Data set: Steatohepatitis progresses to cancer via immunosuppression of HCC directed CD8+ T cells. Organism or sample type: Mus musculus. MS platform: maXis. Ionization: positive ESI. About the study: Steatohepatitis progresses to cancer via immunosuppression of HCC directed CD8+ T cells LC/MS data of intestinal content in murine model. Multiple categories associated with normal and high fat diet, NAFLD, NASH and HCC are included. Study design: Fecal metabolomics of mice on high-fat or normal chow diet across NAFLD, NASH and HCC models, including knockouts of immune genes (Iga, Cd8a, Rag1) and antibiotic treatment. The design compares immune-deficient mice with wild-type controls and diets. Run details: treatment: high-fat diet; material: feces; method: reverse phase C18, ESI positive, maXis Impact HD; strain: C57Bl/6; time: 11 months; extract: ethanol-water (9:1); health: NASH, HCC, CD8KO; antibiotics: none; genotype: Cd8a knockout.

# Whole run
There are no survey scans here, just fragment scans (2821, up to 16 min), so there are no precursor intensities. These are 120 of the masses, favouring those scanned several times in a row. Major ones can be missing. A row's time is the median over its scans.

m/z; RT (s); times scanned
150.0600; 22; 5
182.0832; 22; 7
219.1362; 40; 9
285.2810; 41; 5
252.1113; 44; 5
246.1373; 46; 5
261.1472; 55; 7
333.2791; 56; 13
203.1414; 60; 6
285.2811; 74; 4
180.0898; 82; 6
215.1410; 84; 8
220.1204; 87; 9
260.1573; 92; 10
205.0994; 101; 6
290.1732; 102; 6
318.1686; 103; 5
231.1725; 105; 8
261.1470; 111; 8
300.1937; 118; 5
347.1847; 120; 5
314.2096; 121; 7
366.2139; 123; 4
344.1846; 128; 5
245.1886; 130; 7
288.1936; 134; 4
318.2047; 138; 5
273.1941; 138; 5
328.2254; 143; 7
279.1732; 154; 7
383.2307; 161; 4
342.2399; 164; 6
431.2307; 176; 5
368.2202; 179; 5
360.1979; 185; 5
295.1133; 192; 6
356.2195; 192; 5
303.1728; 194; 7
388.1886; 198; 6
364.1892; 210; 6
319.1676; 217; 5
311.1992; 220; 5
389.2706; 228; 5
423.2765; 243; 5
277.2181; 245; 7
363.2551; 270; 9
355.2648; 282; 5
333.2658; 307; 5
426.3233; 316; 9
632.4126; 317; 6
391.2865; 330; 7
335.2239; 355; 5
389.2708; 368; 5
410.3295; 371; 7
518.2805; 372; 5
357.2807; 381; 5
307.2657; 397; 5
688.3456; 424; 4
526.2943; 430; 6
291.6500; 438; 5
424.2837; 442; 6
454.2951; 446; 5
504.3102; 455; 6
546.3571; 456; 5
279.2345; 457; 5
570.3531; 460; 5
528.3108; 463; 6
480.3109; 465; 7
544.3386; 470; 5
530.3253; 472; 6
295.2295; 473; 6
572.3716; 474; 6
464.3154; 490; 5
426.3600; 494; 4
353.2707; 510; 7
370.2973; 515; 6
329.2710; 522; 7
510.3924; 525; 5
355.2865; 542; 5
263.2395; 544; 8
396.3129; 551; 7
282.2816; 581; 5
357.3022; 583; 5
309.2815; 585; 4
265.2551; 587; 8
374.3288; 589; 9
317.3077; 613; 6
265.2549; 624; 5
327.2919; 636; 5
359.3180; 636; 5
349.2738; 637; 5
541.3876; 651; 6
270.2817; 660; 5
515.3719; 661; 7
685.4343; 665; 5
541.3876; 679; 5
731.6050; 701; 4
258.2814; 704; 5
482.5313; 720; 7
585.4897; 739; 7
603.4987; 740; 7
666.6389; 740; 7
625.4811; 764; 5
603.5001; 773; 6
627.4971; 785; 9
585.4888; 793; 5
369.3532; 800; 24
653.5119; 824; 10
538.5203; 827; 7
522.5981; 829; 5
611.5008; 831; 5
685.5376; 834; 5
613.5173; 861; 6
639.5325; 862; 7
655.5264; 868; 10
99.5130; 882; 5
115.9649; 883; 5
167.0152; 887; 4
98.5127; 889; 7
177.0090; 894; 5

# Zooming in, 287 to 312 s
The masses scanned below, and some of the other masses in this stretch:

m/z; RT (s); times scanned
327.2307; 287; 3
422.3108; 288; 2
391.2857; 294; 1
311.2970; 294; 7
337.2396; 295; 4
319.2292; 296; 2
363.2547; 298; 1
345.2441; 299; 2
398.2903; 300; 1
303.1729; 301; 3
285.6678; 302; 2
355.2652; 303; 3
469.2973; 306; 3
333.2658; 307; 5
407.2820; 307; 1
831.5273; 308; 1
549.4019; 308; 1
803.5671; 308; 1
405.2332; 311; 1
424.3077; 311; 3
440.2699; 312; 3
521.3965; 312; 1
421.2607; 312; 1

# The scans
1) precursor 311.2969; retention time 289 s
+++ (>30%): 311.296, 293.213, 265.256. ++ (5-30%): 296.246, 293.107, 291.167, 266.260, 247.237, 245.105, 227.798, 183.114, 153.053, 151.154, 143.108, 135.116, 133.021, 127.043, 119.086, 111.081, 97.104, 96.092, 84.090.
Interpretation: Tentative composition C20H39O2+. Much of the strong signal is not assigned to this ion.

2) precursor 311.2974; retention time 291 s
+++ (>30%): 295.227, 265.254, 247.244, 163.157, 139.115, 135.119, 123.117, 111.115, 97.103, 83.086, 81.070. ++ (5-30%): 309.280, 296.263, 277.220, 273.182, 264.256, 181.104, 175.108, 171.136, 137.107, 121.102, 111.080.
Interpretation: C20H39O2+; most likely C20H38O2 as [M+H]+. No structure assigned.

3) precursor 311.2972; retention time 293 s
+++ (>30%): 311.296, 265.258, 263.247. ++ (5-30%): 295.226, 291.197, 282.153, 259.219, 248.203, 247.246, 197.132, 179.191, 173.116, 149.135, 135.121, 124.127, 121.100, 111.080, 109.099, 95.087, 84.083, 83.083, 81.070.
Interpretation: Low-mass fragments fit 95.087 C7H11+, 84.083 C5H10N+.

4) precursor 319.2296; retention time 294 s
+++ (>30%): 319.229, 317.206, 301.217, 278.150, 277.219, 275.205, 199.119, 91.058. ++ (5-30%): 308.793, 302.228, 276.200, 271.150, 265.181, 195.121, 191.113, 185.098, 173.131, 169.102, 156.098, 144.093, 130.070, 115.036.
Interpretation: Tentative composition C20H31O3+. Much of the strong signal is not assigned to this ion.

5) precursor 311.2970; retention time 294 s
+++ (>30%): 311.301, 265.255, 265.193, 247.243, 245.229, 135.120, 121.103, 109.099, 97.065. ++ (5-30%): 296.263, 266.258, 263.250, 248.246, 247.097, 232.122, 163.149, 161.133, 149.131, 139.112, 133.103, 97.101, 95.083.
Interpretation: Neutral losses: C2H6O to 265.255. Low-mass fragments fit 97.101 C7H13+.

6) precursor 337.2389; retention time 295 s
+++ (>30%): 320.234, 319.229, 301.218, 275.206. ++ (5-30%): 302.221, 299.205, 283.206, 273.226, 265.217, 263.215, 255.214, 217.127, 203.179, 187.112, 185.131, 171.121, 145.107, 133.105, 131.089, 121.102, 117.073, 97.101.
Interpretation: The ion is C20H33O4+. Estimated probability 1.00.
Peak assignments: 97.101: C7H13+; 121.102: C9H13+; 203.179: C15H23+; 255.214: C19H27+; 265.217: C17H29O2+ loss of C3H4O2; 273.226: C19H29O+ loss of CH2O2 + H2O; 283.206: C20H27O+ loss of 3 H2O; 301.218: C20H29O2+ loss of 2 H2O; 319.229: C20H31O3+ loss of H2O

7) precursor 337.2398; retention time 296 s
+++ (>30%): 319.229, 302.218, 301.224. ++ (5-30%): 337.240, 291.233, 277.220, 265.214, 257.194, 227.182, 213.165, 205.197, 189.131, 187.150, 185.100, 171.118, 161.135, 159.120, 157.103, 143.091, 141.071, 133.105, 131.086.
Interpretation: C20H33O4+; most likely C20H32O4 as [M+H]+. No structure assigned.

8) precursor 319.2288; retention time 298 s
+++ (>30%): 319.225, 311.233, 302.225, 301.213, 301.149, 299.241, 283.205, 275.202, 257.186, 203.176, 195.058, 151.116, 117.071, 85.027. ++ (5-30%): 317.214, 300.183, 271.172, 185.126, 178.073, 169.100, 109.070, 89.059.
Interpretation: Tentative composition C20H31O3+. Much of the strong signal is not assigned to this ion.

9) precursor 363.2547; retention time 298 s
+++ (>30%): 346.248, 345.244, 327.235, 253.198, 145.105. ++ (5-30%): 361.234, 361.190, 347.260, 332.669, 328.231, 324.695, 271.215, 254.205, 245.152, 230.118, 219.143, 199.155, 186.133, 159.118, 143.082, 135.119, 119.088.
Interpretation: The ion is C22H35O4+. Estimated probability 0.99.
Peak assignments: 119.088: C9H11+; 135.119: C10H15+; 159.118: C12H15+; 245.152: C16H21O2+; 253.198: C19H25+; 327.235: C22H31O2+ loss of 2 H2O; 345.244: C22H33O3+ loss of H2O

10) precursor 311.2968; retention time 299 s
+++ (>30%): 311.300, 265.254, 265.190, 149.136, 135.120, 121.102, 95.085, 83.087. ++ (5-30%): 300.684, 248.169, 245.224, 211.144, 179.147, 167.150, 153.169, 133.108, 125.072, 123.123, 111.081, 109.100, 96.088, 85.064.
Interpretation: Neutral losses: C2H6O to 265.254. Low-mass fragments fit 83.087 C6H11+.

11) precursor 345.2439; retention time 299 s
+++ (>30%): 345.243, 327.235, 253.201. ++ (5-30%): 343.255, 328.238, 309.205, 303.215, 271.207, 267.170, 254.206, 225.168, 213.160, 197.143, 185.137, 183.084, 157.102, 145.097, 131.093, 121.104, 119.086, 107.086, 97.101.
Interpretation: The ion is C22H33O3+. Estimated probability 0.92.
Peak assignments: 97.101: C7H13+; 107.086: C8H11+; 119.086: C9H11+; 157.102: C12H13+; 271.207: C19H27O+ loss of C3H6O2; 327.235: C22H31O2+ loss of H2O; 345.243: precursor

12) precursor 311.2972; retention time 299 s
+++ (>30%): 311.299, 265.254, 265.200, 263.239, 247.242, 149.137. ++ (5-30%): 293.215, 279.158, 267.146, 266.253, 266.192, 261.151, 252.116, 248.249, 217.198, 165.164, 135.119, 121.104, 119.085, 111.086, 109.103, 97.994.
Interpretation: Likely the lipid FA 18:1 ethyl ester (C20H38O2, [M+H]+).

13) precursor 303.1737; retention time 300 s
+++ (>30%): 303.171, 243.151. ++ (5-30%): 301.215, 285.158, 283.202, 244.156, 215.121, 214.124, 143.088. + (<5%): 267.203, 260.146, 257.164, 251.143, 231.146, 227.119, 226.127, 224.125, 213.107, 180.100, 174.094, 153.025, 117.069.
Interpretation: Tentative composition C17H23N2O3+. Estimated probability 0.59.
Peak assignments: 117.069: C9H9+; 143.088: C11H11+; 174.094: C11H12NO+; 214.124: C14H16NO+ loss of C3H7NO2; 215.121: C13H15N2O+ loss of C4H8O2; 227.119: C14H15N2O+ loss of C3H8O2; 243.151: C15H19N2O+ loss of C2H4O2; 251.143: C13H19N2O3+ loss of C4H4; 257.164: C16H21N2O+ loss of CH2O2; 285.158: C17H21N2O2+ loss of H2O; 303.171: precursor

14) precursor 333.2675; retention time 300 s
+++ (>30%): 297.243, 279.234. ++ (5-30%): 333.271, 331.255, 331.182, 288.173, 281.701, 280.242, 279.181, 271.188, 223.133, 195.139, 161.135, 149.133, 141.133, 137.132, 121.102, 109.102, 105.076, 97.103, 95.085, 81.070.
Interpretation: Tentative composition C18H37O5+. Estimated probability 0.51.
Peak assignments: 81.070: C6H9+; 95.085: C7H11+; 97.103: C7H13+; 109.102: C8H13+; 121.102: C9H13+; 137.132: C10H17+; 149.133: C11H17+; 279.234: C18H31O2+ loss of 3 H2O; 297.243: C18H33O3+ loss of 2 H2O

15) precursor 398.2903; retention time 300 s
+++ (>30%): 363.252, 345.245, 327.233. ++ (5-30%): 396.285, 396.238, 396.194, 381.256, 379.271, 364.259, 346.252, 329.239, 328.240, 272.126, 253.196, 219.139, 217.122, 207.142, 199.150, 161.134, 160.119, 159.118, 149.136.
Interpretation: The ion is C22H40NO5+. Estimated probability 0.96.
Peak assignments: 159.118: C12H15+; 161.134: C12H17+; 199.150: C15H19+; 217.122: C14H17O2+; 253.196: C19H25+; 327.233: C22H31O2+; 345.245: C22H33O3+ loss of 2 H2O + NH3; 363.252: C22H35O4+ loss of H2O + NH3

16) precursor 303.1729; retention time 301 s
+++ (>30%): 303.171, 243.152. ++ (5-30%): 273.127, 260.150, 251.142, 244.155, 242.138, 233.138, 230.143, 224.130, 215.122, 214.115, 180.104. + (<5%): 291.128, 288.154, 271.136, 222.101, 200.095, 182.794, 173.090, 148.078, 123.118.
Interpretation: C17H23N2O3+; most likely C17H22N2O3 as [M+H]+. No structure assigned. A better scan would help confirm this. Estimated probability 0.75.
Peak assignments: 123.118: C9H15+; 148.078: C9H10NO+; 180.104: C10H14NO2+; 224.130: C12H18NO3+ loss of C5H5N; 243.152: C15H19N2O+ loss of C2H4O2; 251.142: C13H19N2O3+ loss of C4H4; 273.127: C15H17N2O3+ loss of C2H6; 303.171: precursor
Ranked candidates for C17H22N2O3 [M+H]+: CCC1=C(CC)C(=Cc2[nH]cc(CCC(=O)O)c2C)NC1=O: 0.11; CCC1=C(C)C(=O)NC1=Cc1[nH]c(C)c(CCC(=O)O)c1C: 0.09; CCC1=C(C)C(=O)NC1=Cc1cc(C)c(CCCC(=O)O)[nH]1: 0.06; CCC1=C(C)C(=O)NC1=Cc1[nH]c(C)c(CC(=O)OC)c1C: 0.03; not listed: 0.71

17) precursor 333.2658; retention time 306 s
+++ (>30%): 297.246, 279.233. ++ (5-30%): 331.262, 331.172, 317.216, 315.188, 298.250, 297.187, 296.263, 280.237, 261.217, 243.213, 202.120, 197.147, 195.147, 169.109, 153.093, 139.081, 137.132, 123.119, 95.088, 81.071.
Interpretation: C18H37O5+; most likely C18H36O5 as [M+H]+. No structure assigned. Estimated probability 0.82.
Peak assignments: 81.071: C6H9+; 123.119: C9H15+; 137.132: C10H17+; 153.093: C9H13O2+; 243.213: C18H27+; 279.233: C18H31O2+ loss of 3 H2O; 297.246: C18H33O3+ loss of 2 H2O
Ranked candidates for C18H36O5 [M+H]+: Isophloionolic acid, O=C(O)CCCCCCCC(O)C(O)CCCCCCCCO: 0.11; 9,10,13-trihydroxystearic acid, CCCCCC(O)CCC(O)C(O)CCCCCCCC(=O)O: 0.08; 9,10,12-trihydroxyoctadecanoic acid, CCCCCCC(O)CC(O)C(O)CCCCCCCC(=O)O: 0.03; not listed: 0.78

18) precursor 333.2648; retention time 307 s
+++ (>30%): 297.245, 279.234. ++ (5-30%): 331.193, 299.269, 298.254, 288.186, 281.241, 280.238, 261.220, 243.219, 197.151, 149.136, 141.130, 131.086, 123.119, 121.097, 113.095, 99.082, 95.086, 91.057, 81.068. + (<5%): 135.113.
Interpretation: C18H37O5+; most likely C18H36O5 as [M+H]+. No structure assigned. Estimated probability 0.91. Class: Fatty Acyls.
Peak assignments: 81.068: C6H9+; 95.086: C7H11+; 99.082: C6H11O+; 113.095: C7H13O+; 123.119: C9H15+; 131.086: C10H11+; 141.130: C9H17O+; 261.220: C18H29O+; 279.234: C18H31O2+ loss of 3 H2O; 297.245: C18H33O3+ loss of 2 H2O

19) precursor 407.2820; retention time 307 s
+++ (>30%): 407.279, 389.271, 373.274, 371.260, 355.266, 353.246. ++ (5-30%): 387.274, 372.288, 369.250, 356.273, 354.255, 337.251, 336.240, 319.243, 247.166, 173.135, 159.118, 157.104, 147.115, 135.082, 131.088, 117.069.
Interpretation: C24H39O5+; most likely C24H38O5 as [M+H]+. No structure assigned.

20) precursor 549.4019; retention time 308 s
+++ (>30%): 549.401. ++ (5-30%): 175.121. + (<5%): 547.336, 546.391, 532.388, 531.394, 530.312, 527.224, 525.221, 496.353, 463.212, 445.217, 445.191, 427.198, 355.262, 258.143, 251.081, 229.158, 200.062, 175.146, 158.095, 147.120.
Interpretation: Candidate ion formulas, none certain: C35H53N2O3+, score 0.20. Neutral losses: H2O to 531.394.

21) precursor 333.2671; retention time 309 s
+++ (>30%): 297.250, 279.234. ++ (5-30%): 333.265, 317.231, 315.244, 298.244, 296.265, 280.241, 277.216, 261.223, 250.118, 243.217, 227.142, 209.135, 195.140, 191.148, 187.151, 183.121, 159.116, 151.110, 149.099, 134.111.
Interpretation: Tentative composition C18H37O5+. Estimated probability 0.59. Class: Fatty Acyls.
Peak assignments: 159.116: C12H15+; 261.223: C18H29O+; 279.234: C18H31O2+ loss of 3 H2O; 317.231: C17H33O5+ loss of CH4; 333.265: precursor

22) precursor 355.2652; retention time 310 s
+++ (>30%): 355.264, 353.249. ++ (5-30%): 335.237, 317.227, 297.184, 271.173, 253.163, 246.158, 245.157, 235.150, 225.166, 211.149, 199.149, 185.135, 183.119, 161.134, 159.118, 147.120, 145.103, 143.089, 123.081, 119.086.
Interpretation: The ion is C24H35O2+. Possibly formed in the source. Estimated probability 0.95.
Peak assignments: 119.086: C9H11+; 123.081: C8H11O+; 145.103: C11H13+; 159.118: C12H15+; 161.134: C12H17+; 183.119: C14H15+; 185.135: C14H17+; 199.149: C15H19+; 211.149: C16H19+; 225.166: C17H21+; 245.157: C16H21O2+; 271.173: C18H23O2+ loss of C6H12; 297.184: C20H25O2+ loss of C4H10; 355.264: precursor

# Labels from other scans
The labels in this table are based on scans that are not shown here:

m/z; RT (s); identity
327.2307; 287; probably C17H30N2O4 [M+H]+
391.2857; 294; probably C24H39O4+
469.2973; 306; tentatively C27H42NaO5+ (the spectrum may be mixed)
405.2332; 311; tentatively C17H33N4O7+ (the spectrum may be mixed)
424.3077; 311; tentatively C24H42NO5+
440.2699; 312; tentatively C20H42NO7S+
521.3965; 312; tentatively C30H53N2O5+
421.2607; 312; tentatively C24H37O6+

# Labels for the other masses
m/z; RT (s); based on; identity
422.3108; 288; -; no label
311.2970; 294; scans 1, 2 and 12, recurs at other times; likely FA 18:1 ethyl ester, C20H38O2 [M+H]+ (perhaps background, or a peak's tail)
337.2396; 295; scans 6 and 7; probably C20H32O4 [M+H]+
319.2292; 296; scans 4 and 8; tentatively C20H31O3+ (the spectrum may be mixed)
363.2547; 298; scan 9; C22H35O4+
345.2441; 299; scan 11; C22H33O3+
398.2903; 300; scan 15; C22H40NO5+
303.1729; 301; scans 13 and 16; probably C17H22N2O3 [M+H]+
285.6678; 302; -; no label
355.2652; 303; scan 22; C24H35O2+
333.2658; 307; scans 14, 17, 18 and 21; probably C18H36O5 [M+H]+
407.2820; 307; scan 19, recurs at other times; probably C24H38O5 [M+H]+ (perhaps background, or a peak's tail)
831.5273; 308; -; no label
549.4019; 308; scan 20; no label
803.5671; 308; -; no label